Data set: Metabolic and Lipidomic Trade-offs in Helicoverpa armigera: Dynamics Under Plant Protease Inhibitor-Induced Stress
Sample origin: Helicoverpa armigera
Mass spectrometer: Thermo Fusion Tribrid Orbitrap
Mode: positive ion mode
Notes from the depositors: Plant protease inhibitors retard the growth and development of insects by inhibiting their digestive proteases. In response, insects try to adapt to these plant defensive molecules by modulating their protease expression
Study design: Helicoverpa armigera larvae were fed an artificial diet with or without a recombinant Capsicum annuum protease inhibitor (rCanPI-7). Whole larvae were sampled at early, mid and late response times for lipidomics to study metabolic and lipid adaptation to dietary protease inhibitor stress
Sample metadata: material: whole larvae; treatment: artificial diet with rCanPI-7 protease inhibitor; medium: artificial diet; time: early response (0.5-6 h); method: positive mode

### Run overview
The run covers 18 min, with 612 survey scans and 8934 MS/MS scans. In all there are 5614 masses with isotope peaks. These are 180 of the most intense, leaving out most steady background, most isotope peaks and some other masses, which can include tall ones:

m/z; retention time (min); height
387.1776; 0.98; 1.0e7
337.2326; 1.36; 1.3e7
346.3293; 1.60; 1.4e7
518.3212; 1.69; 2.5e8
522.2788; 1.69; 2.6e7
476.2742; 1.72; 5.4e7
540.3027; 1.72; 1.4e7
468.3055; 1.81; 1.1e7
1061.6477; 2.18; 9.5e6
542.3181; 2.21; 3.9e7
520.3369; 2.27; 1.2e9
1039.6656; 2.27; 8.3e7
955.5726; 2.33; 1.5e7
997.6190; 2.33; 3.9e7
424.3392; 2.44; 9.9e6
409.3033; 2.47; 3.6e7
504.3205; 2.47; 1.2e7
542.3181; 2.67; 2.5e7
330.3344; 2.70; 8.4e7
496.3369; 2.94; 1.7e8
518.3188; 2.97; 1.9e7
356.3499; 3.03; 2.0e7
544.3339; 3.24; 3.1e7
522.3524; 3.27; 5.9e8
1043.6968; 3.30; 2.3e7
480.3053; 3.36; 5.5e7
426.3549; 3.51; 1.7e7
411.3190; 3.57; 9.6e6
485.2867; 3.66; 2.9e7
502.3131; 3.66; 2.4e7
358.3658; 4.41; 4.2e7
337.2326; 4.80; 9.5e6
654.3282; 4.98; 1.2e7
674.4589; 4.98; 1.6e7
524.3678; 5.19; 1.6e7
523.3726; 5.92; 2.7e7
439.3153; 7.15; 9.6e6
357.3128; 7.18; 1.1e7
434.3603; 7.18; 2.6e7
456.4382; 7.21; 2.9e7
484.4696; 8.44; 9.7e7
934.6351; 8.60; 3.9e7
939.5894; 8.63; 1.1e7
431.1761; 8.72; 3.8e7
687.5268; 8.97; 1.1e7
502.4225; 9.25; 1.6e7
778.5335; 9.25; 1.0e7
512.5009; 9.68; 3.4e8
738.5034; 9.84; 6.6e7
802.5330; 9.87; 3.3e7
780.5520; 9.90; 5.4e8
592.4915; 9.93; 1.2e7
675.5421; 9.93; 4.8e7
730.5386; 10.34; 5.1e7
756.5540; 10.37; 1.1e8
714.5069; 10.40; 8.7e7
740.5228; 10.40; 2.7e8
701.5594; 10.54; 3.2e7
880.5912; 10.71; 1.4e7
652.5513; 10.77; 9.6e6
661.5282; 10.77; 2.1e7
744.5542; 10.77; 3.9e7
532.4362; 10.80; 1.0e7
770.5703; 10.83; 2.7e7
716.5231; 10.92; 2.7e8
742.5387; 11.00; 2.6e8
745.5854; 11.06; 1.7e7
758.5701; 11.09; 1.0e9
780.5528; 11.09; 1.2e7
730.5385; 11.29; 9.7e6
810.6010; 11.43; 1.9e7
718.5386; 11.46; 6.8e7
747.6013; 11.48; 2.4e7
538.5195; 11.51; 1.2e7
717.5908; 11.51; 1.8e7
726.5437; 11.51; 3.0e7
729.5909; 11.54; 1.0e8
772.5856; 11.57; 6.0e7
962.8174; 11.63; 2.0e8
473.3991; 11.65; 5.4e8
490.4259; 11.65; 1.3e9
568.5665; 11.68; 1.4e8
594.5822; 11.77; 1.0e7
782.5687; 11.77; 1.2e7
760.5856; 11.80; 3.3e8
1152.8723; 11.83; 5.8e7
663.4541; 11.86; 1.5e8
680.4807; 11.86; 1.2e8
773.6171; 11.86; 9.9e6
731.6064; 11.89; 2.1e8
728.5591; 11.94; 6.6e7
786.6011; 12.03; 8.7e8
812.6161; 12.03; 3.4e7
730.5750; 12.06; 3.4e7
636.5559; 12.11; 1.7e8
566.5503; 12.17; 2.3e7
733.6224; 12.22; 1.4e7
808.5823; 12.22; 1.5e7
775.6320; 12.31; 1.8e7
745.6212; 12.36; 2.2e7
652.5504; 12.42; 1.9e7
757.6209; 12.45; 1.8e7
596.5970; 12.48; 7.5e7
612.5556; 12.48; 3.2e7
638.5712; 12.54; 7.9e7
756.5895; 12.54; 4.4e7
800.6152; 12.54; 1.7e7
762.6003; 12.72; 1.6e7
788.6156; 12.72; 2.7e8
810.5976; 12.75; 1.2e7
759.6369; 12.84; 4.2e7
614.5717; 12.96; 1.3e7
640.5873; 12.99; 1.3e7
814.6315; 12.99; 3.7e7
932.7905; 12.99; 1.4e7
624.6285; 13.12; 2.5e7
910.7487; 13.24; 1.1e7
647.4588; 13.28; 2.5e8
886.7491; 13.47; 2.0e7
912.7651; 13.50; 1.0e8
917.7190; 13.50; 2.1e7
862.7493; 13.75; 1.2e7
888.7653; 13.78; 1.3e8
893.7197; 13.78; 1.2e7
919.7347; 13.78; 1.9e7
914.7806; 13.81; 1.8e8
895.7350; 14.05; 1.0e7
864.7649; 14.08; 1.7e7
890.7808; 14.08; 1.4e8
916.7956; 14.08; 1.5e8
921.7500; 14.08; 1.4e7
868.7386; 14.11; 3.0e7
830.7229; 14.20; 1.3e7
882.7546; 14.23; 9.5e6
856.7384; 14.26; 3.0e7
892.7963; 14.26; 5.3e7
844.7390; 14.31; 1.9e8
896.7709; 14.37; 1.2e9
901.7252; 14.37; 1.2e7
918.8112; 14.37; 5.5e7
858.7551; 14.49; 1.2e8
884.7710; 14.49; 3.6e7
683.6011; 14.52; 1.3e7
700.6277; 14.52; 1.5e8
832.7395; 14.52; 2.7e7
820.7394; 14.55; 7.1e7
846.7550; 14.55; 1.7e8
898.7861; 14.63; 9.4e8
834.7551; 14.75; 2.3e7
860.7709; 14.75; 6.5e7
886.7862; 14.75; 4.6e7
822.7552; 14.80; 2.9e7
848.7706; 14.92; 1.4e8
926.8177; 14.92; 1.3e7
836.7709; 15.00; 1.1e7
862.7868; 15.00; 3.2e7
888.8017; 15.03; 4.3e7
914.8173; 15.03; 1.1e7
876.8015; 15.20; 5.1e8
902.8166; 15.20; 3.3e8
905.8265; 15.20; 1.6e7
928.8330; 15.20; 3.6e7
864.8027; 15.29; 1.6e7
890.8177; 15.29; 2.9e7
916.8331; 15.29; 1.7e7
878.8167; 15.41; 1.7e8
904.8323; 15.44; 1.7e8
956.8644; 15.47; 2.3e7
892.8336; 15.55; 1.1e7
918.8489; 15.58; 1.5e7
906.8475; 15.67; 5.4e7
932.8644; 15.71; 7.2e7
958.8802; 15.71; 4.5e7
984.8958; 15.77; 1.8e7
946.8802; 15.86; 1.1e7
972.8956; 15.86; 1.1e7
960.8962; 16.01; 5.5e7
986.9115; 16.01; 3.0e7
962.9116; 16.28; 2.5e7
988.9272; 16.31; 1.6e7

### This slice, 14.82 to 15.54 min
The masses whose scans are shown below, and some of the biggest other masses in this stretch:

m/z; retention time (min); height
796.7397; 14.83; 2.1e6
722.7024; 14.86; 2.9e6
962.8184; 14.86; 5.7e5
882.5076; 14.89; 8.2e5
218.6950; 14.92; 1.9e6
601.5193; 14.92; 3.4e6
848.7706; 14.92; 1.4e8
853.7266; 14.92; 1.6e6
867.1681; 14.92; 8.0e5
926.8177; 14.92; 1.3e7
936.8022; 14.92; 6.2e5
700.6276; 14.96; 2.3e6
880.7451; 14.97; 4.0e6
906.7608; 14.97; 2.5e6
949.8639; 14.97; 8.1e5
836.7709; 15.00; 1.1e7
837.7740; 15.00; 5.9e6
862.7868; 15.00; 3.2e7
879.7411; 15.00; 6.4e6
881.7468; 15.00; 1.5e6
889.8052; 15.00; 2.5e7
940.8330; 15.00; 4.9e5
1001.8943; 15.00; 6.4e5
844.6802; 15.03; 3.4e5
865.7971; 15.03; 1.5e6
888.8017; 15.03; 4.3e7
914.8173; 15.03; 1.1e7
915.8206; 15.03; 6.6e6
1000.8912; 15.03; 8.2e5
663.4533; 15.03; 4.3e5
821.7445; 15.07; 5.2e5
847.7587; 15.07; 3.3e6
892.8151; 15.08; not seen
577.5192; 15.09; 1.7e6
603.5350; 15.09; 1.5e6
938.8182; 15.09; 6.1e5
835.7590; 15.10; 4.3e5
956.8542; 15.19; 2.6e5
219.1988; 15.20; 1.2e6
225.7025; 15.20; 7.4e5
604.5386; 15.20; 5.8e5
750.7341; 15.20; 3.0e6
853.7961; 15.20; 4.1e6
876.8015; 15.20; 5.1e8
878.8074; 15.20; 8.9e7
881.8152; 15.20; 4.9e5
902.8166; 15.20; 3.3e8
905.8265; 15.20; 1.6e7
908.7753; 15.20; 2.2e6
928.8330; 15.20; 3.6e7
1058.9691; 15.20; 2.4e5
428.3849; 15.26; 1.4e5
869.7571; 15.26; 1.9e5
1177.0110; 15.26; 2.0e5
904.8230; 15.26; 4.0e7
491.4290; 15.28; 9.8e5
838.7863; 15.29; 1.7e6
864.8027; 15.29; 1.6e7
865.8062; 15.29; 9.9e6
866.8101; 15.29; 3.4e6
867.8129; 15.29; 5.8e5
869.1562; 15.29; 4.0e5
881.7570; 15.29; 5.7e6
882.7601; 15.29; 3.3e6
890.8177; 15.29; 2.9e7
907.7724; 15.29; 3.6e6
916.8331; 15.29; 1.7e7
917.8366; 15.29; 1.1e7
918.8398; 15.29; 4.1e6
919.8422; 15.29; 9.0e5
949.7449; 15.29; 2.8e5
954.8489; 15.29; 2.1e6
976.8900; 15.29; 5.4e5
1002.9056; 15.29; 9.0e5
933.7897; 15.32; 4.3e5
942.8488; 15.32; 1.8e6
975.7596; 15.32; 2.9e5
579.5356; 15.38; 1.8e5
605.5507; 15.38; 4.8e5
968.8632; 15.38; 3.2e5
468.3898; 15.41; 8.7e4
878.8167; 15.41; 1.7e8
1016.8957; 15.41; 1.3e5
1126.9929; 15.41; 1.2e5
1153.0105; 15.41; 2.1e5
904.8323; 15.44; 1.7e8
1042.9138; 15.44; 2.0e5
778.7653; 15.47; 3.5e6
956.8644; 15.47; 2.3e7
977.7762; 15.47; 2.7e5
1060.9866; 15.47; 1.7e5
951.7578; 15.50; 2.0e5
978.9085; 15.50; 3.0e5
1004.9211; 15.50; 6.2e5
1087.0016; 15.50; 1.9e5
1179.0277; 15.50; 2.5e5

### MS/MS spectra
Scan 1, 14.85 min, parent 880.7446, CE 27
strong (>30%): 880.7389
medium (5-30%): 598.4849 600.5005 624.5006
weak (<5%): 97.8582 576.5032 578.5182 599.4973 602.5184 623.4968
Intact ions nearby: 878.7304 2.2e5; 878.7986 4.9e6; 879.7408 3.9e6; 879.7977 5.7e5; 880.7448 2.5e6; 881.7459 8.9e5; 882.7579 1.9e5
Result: Best ion formula, uncertain: C55H100NaO6+.

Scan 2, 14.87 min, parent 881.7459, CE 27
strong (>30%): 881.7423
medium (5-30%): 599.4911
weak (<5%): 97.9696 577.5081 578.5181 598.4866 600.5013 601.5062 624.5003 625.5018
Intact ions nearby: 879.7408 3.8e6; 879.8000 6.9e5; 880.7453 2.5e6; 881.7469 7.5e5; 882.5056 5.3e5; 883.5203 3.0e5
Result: Best ion formula, uncertain: C55H100NaO6+. The selected precursor is its M+2 isotope peak.

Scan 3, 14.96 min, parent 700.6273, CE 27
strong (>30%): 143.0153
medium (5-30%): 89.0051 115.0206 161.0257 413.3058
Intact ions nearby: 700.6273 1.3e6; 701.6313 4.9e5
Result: Ranked ion formulas (unconfirmed): C42H86NO4S+ 0.15. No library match.

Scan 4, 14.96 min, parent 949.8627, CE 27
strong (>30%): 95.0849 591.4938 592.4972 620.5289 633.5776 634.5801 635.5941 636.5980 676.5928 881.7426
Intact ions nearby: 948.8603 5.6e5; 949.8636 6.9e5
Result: Best ion formula, uncertain: C59H114NO7+.

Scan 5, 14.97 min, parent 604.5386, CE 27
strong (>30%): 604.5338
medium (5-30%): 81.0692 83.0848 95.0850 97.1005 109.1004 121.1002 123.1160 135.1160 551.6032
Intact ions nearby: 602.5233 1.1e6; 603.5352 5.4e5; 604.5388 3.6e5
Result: Best ion formula, uncertain: C39H71O4+.

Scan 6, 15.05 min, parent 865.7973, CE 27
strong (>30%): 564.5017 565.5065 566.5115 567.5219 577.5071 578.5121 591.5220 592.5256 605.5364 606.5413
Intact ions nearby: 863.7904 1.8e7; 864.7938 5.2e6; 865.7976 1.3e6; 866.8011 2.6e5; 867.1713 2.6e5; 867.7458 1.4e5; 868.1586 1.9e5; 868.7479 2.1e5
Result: Best ion formula, uncertain: C54H106NO6+. The selected precursor is its M+1 isotope peak.

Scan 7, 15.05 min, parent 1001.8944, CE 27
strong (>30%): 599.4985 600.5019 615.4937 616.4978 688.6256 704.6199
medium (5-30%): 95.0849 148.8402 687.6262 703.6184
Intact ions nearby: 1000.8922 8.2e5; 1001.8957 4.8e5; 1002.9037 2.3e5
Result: Best ion formula, uncertain: C63H118NO7+. The selected precursor is its M+1 isotope peak.

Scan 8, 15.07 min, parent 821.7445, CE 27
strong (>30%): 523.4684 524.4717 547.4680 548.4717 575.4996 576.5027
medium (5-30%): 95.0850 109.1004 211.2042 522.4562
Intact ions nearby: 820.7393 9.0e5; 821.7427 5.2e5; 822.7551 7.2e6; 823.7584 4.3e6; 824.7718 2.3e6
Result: Best ion formula, uncertain: C51H98NO6+. The selected precursor is its M+1 isotope peak.

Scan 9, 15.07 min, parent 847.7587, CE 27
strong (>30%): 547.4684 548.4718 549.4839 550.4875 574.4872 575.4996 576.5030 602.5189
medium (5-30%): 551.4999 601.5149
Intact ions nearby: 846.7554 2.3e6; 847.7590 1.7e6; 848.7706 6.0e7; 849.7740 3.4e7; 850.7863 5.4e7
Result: Ion formula C53H100NO6+; adduct and structure open. Likely class: Glycerolipids. The selected precursor is its M+1 isotope peak.

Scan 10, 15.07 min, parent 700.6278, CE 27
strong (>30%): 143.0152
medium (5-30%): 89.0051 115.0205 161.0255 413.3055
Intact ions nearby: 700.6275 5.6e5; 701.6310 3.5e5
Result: Best ion formula, uncertain: C42H86NO4S+.
Chance of each structure for C42H82O4S [M+NH4]+:
  CC(C)CCCCCCCCCCCCCCCOC(=O)CCSCCC(=O)OCCCCCCCCCCCCCCCC(C)C 20%
  octadecyl 3-(3-octadecoxy-3-oxopropyl)sulfanylpropanoate, CCCCCCCCCCCCCCCCCCOC(=O)CCSCCC(=O)OCCCCCCCCCCCCCCCCCC 11%
  CCCCCCCCC(CCCCCCCC)COC(=O)CCSCCC(=O)OCC(CCCCCCCC)CCCCCCCC 7%
  not listed 62%
Annotated peaks:
  89.0051 = C3H5OS+
  115.0205 = C5H7OS+
  143.0152 = C6H7O2S+
  161.0255 = C6H9O3S+

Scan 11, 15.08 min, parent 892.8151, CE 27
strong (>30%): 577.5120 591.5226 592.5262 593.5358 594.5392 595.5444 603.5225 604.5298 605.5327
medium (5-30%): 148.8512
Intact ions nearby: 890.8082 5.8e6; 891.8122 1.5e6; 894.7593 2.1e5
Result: Formula: undetermined. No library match.

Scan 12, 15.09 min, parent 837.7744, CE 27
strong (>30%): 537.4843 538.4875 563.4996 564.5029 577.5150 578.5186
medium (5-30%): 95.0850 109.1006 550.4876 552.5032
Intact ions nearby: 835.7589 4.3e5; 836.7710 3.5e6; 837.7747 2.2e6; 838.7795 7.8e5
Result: Ion formula C52H102NO6+; adduct and structure open. The selected precursor is its M+1 isotope peak.

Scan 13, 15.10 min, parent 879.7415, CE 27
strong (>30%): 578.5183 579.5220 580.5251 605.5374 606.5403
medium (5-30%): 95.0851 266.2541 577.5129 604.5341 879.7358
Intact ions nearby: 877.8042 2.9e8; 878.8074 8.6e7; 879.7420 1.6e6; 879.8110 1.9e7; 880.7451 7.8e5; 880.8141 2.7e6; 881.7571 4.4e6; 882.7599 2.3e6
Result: By mass alone: 95.0851 C7H11+. Formula: undetermined. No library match. The spectrum may be mixed.

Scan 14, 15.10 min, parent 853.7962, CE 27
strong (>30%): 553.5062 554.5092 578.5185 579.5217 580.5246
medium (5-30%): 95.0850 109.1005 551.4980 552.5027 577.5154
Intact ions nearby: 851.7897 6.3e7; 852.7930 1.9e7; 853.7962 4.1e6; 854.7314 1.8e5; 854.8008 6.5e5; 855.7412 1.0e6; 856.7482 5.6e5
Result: By mass alone: 109.1005 C8H13+, 95.0850 C7H11+. Formula: undetermined. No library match.

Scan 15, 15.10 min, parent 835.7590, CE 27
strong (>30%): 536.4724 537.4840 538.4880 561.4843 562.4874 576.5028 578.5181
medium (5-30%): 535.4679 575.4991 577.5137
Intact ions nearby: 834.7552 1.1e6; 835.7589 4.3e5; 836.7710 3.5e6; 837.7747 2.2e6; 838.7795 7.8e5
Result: Best ion formula, uncertain: C52H100NO6+. The selected precursor is its M+1 isotope peak.

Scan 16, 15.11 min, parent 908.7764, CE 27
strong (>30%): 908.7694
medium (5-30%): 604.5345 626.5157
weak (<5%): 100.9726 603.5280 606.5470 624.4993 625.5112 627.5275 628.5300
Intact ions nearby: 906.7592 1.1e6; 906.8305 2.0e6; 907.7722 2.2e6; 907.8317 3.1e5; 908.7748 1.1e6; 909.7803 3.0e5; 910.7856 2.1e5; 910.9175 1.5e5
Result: Ion formula C57H104NaO6+; adduct and structure open. The selected precursor is its M+1 isotope peak.

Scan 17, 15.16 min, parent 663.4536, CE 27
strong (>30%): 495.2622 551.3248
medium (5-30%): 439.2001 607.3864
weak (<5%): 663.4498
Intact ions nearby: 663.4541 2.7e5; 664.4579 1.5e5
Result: Likely Tris(2,4-di-tert-butylphenyl)phosphate, CC(C)(C)c1ccc(OP(=O)(Oc2ccc(C(C)(C)C)cc2C(C)(C)C)Oc2ccc(C(C)(C)C)cc2C(C)(C)C)c(C(C)(C)C)c1 or a close isomer (C42H63O4P, [M+H]+). Likely class: Organic phosphoric acids and derivatives.
Chance of each structure for C42H63O4P [M+H]+:
  Tris(2,4-di-tert-butylphenyl)phosphate, CC(C)(C)c1ccc(OP(=O)(Oc2ccc(C(C)(C)C)cc2C(C)(C)C)Oc2ccc(C(C)(C)C)cc2C(C)(C)C)c(C(C)(C)C)c1 40%
  tris(3,5-ditert-butylphenyl) phosphate, CC(C)(C)c1cc(OP(=O)(Oc2cc(C(C)(C)C)cc(C(C)(C)C)c2)Oc2cc(C(C)(C)C)cc(C(C)(C)C)c2)cc(C(C)(C)C)c1 4%
  not listed 56%
Annotated peaks:
  439.2001 = C26H32O4P+
  495.2622 = C30H40O4P+
  551.3248 = C34H48O4P+
  607.3864 = C38H56O4P+ loss of C4H8
  663.4498 = precursor

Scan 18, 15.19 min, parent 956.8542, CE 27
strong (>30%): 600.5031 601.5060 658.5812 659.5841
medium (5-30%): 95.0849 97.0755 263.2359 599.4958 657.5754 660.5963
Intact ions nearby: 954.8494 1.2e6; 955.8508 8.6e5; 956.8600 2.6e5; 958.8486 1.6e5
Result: Best ion formula, uncertain: C61H112NO6+. Likely class: Glycerolipids. The selected precursor is its M+2 isotope peak.

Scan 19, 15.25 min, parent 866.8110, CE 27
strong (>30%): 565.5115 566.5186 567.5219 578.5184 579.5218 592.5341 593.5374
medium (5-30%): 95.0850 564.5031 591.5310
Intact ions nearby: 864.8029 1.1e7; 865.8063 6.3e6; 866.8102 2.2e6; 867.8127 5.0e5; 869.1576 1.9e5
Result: By mass alone: 95.0850 C7H11+. Formula: undetermined. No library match.

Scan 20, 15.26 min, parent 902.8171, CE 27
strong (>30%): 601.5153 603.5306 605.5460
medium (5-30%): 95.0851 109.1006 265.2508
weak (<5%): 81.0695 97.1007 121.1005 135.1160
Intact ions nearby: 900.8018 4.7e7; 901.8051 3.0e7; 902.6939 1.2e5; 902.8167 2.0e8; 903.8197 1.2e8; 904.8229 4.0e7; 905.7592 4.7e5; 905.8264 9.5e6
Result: Level 3: TG 54:3 | C57H104O6 | [M+NH4]+.
Annotated peaks:
  81.0695 = C6H9+
  95.0851 = C7H11+
  109.1006 = C8H13+
  265.2508 = C18H33O+
  601.5153 = C39H69O4+
  603.5306 = C39H71O4+
  605.5460 = C39H73O4+

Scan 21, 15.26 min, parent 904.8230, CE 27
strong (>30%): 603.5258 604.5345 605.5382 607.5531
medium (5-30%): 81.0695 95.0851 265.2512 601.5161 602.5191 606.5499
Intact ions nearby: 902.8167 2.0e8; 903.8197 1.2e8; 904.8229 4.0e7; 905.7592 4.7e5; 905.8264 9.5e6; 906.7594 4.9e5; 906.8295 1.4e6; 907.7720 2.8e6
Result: Ion formula C57H108NO6+; adduct and structure open. Likely class: Glycerolipids. The selected precursor is its M+2 isotope peak.

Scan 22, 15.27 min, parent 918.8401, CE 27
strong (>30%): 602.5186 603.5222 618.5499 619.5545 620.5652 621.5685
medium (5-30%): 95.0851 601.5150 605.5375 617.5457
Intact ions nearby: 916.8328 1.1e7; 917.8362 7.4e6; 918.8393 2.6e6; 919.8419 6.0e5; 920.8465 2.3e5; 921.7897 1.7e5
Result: Ion formula C58H110NO6+; adduct and structure open. Likely class: Glycerolipids. The selected precursor is its M+2 isotope peak.

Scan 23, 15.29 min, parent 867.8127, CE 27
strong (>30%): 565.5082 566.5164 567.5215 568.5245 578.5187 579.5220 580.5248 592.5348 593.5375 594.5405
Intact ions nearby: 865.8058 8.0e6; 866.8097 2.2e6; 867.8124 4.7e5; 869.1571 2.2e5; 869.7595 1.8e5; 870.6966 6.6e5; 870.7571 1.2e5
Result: Formula: undetermined. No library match.

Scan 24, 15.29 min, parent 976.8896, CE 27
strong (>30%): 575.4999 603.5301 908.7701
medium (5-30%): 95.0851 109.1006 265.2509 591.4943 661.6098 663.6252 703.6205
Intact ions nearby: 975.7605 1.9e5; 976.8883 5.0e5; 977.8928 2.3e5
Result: Best ion formula, uncertain: C61H118NO7+.
Annotated peaks:
  95.0851 = C7H11+
  109.1006 = C8H13+
  265.2509 = C18H33O+
  575.4999 = C37H67O4+
  591.4943 = C37H67O5+
  603.5301 = C39H71O4+
  661.6098 = C43H81O4+
  663.6252 = C43H83O4+
  703.6205 = C45H83O5+

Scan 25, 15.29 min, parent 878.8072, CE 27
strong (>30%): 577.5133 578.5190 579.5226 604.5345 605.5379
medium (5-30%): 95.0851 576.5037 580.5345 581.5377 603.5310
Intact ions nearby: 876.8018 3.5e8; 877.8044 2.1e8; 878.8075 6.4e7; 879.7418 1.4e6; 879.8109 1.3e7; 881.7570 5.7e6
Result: Best ion formula, uncertain: C55H106NO6+. The selected precursor is its M+2 isotope peak.

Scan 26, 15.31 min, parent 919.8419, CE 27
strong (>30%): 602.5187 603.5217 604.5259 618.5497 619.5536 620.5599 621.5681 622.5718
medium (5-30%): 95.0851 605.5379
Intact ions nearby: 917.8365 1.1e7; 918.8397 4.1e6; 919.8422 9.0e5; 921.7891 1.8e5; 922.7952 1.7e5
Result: Best ion formula, uncertain: C57H111N2O6+. This ion alone may not settle the call.
Annotated peaks:
  95.0851 = C7H11+
  604.5259 = C38H70NO4+
  619.5536 = C35H75N2O6+
  620.5599 = C39H74NO4+
  622.5718 = C39H76NO4+

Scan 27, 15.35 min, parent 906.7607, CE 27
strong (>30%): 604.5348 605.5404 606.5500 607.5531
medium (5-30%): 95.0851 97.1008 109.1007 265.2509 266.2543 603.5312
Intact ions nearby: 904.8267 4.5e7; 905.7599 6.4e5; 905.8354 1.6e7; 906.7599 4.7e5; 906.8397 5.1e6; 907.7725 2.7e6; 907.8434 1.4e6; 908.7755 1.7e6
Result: By mass alone: 109.1007 C8H13+, 97.1008 C7H13+, 95.0851 C7H11+. Formula: undetermined. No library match. The spectrum may be mixed.

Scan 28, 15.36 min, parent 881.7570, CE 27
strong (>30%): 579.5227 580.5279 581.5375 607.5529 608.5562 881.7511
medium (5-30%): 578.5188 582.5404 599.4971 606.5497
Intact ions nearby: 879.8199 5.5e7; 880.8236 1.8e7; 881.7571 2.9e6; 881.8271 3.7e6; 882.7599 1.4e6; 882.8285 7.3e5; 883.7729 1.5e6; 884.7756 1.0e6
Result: Ion formula C55H102NaO6+; adduct and structure open. This scan alone may not settle the call. The spectrum may be mixed.

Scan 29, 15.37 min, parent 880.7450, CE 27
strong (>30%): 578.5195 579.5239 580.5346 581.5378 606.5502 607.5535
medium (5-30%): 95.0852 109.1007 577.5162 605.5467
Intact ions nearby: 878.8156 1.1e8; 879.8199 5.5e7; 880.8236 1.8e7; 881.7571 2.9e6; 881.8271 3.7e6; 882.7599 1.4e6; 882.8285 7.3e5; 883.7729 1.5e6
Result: By mass alone: 109.1007 C8H13+, 95.0852 C7H11+. Formula: undetermined. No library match. The spectrum may be mixed.

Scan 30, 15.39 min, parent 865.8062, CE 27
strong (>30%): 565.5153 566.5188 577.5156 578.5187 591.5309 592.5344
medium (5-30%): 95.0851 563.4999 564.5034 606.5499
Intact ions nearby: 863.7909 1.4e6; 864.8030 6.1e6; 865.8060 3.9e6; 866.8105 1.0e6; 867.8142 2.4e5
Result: Ion formula C54H106NO6+; adduct and structure open. The selected precursor is its M+1 isotope peak.

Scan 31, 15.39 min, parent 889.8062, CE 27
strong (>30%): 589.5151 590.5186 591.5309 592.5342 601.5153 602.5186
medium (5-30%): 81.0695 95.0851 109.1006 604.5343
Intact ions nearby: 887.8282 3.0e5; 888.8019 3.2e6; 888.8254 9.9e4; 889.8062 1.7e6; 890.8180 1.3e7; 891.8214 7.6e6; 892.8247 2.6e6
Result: Ion formula C56H106NO6+; adduct and structure open. The selected precursor is its M+1 isotope peak.

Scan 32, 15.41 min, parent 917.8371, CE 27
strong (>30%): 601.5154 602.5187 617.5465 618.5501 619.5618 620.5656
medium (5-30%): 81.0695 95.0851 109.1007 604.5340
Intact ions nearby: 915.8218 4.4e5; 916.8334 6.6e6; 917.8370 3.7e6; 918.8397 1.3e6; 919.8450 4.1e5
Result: Best ion formula, uncertain: C58H110NO6+.

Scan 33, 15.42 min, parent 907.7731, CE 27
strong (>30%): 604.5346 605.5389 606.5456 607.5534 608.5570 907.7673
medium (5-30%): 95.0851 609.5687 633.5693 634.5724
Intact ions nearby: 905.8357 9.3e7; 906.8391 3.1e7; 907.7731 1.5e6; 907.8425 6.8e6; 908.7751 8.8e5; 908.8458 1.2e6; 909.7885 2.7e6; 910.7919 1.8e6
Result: Appears at about the same time as scan 20, and together they fit one molecule, C57H104O6, as [M+NH4]+ there and [M+Na]+ here. The ion is then C57H104NaO6+.

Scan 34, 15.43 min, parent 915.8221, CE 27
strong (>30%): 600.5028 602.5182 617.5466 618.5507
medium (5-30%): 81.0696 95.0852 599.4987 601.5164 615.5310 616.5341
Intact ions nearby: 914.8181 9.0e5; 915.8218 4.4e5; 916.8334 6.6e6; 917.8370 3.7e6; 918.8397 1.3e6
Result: Best ion formula, uncertain: C58H108NO6+.

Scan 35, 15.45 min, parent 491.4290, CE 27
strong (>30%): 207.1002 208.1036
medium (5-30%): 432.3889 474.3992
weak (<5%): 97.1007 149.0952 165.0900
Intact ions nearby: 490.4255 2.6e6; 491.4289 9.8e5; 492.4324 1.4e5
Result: [M+NH4]+ of C31H52O3; a weak lead is alpha-TOCHOPHERYL ACETATE, CC(=O)Oc1c(C)c(C)c2c(c1C)CCC(C)(CCCC(C)CCCC(C)CCCC(C)C)O2 or something close to it. Likely class: Prenol lipids. The selected precursor is its M+1 isotope peak.

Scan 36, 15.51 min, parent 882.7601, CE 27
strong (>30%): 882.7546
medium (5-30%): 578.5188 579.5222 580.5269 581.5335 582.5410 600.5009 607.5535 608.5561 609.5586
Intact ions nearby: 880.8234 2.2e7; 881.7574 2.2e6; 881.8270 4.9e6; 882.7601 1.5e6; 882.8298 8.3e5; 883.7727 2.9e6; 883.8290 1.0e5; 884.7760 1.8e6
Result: Best ion formula, uncertain: C55H102NaO6+. The selected precursor is its M+1 isotope peak.

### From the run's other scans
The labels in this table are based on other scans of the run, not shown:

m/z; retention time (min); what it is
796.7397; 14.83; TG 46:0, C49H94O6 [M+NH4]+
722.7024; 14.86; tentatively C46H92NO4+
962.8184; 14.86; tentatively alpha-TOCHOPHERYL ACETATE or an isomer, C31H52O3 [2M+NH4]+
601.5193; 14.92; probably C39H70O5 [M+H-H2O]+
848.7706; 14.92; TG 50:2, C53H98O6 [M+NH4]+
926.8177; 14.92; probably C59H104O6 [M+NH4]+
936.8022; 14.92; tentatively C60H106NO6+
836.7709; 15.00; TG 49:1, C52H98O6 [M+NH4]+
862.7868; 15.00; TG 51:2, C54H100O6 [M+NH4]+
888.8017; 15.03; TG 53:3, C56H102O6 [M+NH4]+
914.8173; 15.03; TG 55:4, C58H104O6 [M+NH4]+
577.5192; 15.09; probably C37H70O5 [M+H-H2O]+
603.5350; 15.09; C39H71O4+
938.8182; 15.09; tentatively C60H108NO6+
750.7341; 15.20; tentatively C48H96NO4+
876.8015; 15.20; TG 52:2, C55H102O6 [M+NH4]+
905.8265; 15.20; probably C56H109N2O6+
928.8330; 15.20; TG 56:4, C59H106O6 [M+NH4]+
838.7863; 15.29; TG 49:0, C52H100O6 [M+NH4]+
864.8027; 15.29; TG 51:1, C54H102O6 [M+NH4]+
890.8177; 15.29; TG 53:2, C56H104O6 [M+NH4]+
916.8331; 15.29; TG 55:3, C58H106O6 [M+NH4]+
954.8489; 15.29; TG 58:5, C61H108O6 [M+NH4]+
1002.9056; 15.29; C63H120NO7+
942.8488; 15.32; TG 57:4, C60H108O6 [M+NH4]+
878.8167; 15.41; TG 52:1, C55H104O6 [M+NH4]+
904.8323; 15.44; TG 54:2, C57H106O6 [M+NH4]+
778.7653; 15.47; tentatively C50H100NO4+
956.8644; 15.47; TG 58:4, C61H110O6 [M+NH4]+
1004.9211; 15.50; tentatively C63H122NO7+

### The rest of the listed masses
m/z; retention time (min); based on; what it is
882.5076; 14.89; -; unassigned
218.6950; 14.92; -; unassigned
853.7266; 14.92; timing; probably [M+Na]+ of the molecule that gives 848.7706 (TG 50:2)
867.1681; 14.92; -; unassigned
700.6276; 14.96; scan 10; tentatively C42H86NO4S+
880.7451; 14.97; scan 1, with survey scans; probably an isotope peak of 879.7411
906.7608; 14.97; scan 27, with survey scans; probably an isotope peak of 905.7565
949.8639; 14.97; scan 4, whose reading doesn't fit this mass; unassigned
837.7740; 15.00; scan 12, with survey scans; probably an isotope peak of 836.7709
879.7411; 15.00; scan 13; unassigned
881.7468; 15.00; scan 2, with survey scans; probably an isotope peak of 879.7411
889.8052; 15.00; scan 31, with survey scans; probably an isotope peak of 888.8017
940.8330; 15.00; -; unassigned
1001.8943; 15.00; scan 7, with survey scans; probably an isotope peak of 1000.8912
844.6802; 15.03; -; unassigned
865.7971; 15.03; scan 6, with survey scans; probably an isotope peak of 862.7868
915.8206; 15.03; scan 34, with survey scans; probably an isotope peak of 914.8173
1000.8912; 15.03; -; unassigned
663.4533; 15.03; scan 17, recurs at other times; likely Tris(2,4-di-tert-butylphenyl)phosphate or an isomer, C42H63O4P [M+H]+, usually a lab contaminant (perhaps background, or a peak's tail)
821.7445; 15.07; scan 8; perhaps an isotope peak of C51H98NO6+
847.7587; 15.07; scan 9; perhaps an isotope peak of C53H100NO6+
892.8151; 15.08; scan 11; unassigned
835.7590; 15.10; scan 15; perhaps an isotope peak of C52H100NO6+
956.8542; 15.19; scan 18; perhaps an isotope peak of C61H112NO6+
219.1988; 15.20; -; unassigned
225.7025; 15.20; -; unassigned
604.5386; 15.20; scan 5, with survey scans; probably an isotope peak of 603.5350
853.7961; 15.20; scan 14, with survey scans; probably an isotope peak of 850.7864
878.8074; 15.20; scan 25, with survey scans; probably an isotope peak of 876.8015
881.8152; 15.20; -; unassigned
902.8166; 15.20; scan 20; TG 54:3, C57H104O6 [M+NH4]+
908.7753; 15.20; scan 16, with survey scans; probably an isotope peak of 907.7724
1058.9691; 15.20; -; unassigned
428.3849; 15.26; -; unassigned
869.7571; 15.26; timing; probably [M+Na]+ of the molecule that gives 864.8027 (TG 51:1)
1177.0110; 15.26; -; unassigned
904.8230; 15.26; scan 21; perhaps an isotope peak of C57H108NO6+
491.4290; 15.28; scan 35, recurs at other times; perhaps an isotope peak of C31H56NO3+ (perhaps background, or a peak's tail)
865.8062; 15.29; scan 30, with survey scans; probably an isotope peak of 864.8027
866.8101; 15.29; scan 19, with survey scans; probably an isotope peak of 864.8027
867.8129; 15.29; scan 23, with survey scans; probably an isotope peak of 864.8027
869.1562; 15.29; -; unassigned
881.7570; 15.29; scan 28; probably C55H102NaO6+ (the spectrum may be mixed)
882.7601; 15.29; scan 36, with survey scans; probably an isotope peak of 881.7570
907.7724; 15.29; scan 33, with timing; probably [M+Na]+ of the molecule that gives 902.8166 (TG 54:3)
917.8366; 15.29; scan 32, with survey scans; probably an isotope peak of 916.8331
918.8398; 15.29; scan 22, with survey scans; probably an isotope peak of 916.8331
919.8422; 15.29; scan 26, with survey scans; probably an isotope peak of 916.8331, and not the ion that its scan alone suggests
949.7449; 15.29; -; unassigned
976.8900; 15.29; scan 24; tentatively C61H118NO7+
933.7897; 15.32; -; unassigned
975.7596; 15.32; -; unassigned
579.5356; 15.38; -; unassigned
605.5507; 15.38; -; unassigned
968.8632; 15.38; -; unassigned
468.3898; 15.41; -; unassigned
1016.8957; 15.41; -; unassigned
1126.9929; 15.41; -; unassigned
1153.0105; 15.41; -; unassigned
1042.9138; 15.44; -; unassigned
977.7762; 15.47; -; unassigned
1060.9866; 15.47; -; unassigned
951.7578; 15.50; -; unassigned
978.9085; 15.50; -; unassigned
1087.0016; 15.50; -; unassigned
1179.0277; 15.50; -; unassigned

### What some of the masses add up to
- At 14.92 min, 2 masses probably come from one molecule, TG 50:2 (C53H98O6): 848.7706 [M+NH4]+ and 853.7266 [M+Na]+.
- At 15.20 min, 2 masses probably come from one molecule, TG 54:3 (C57H104O6): 902.8166 [M+NH4]+ and 907.7724 [M+Na]+.
- At 15.29 min, 2 masses probably come from one molecule, TG 51:1 (C54H102O6): 864.8027 [M+NH4]+ and 869.7571 [M+Na]+.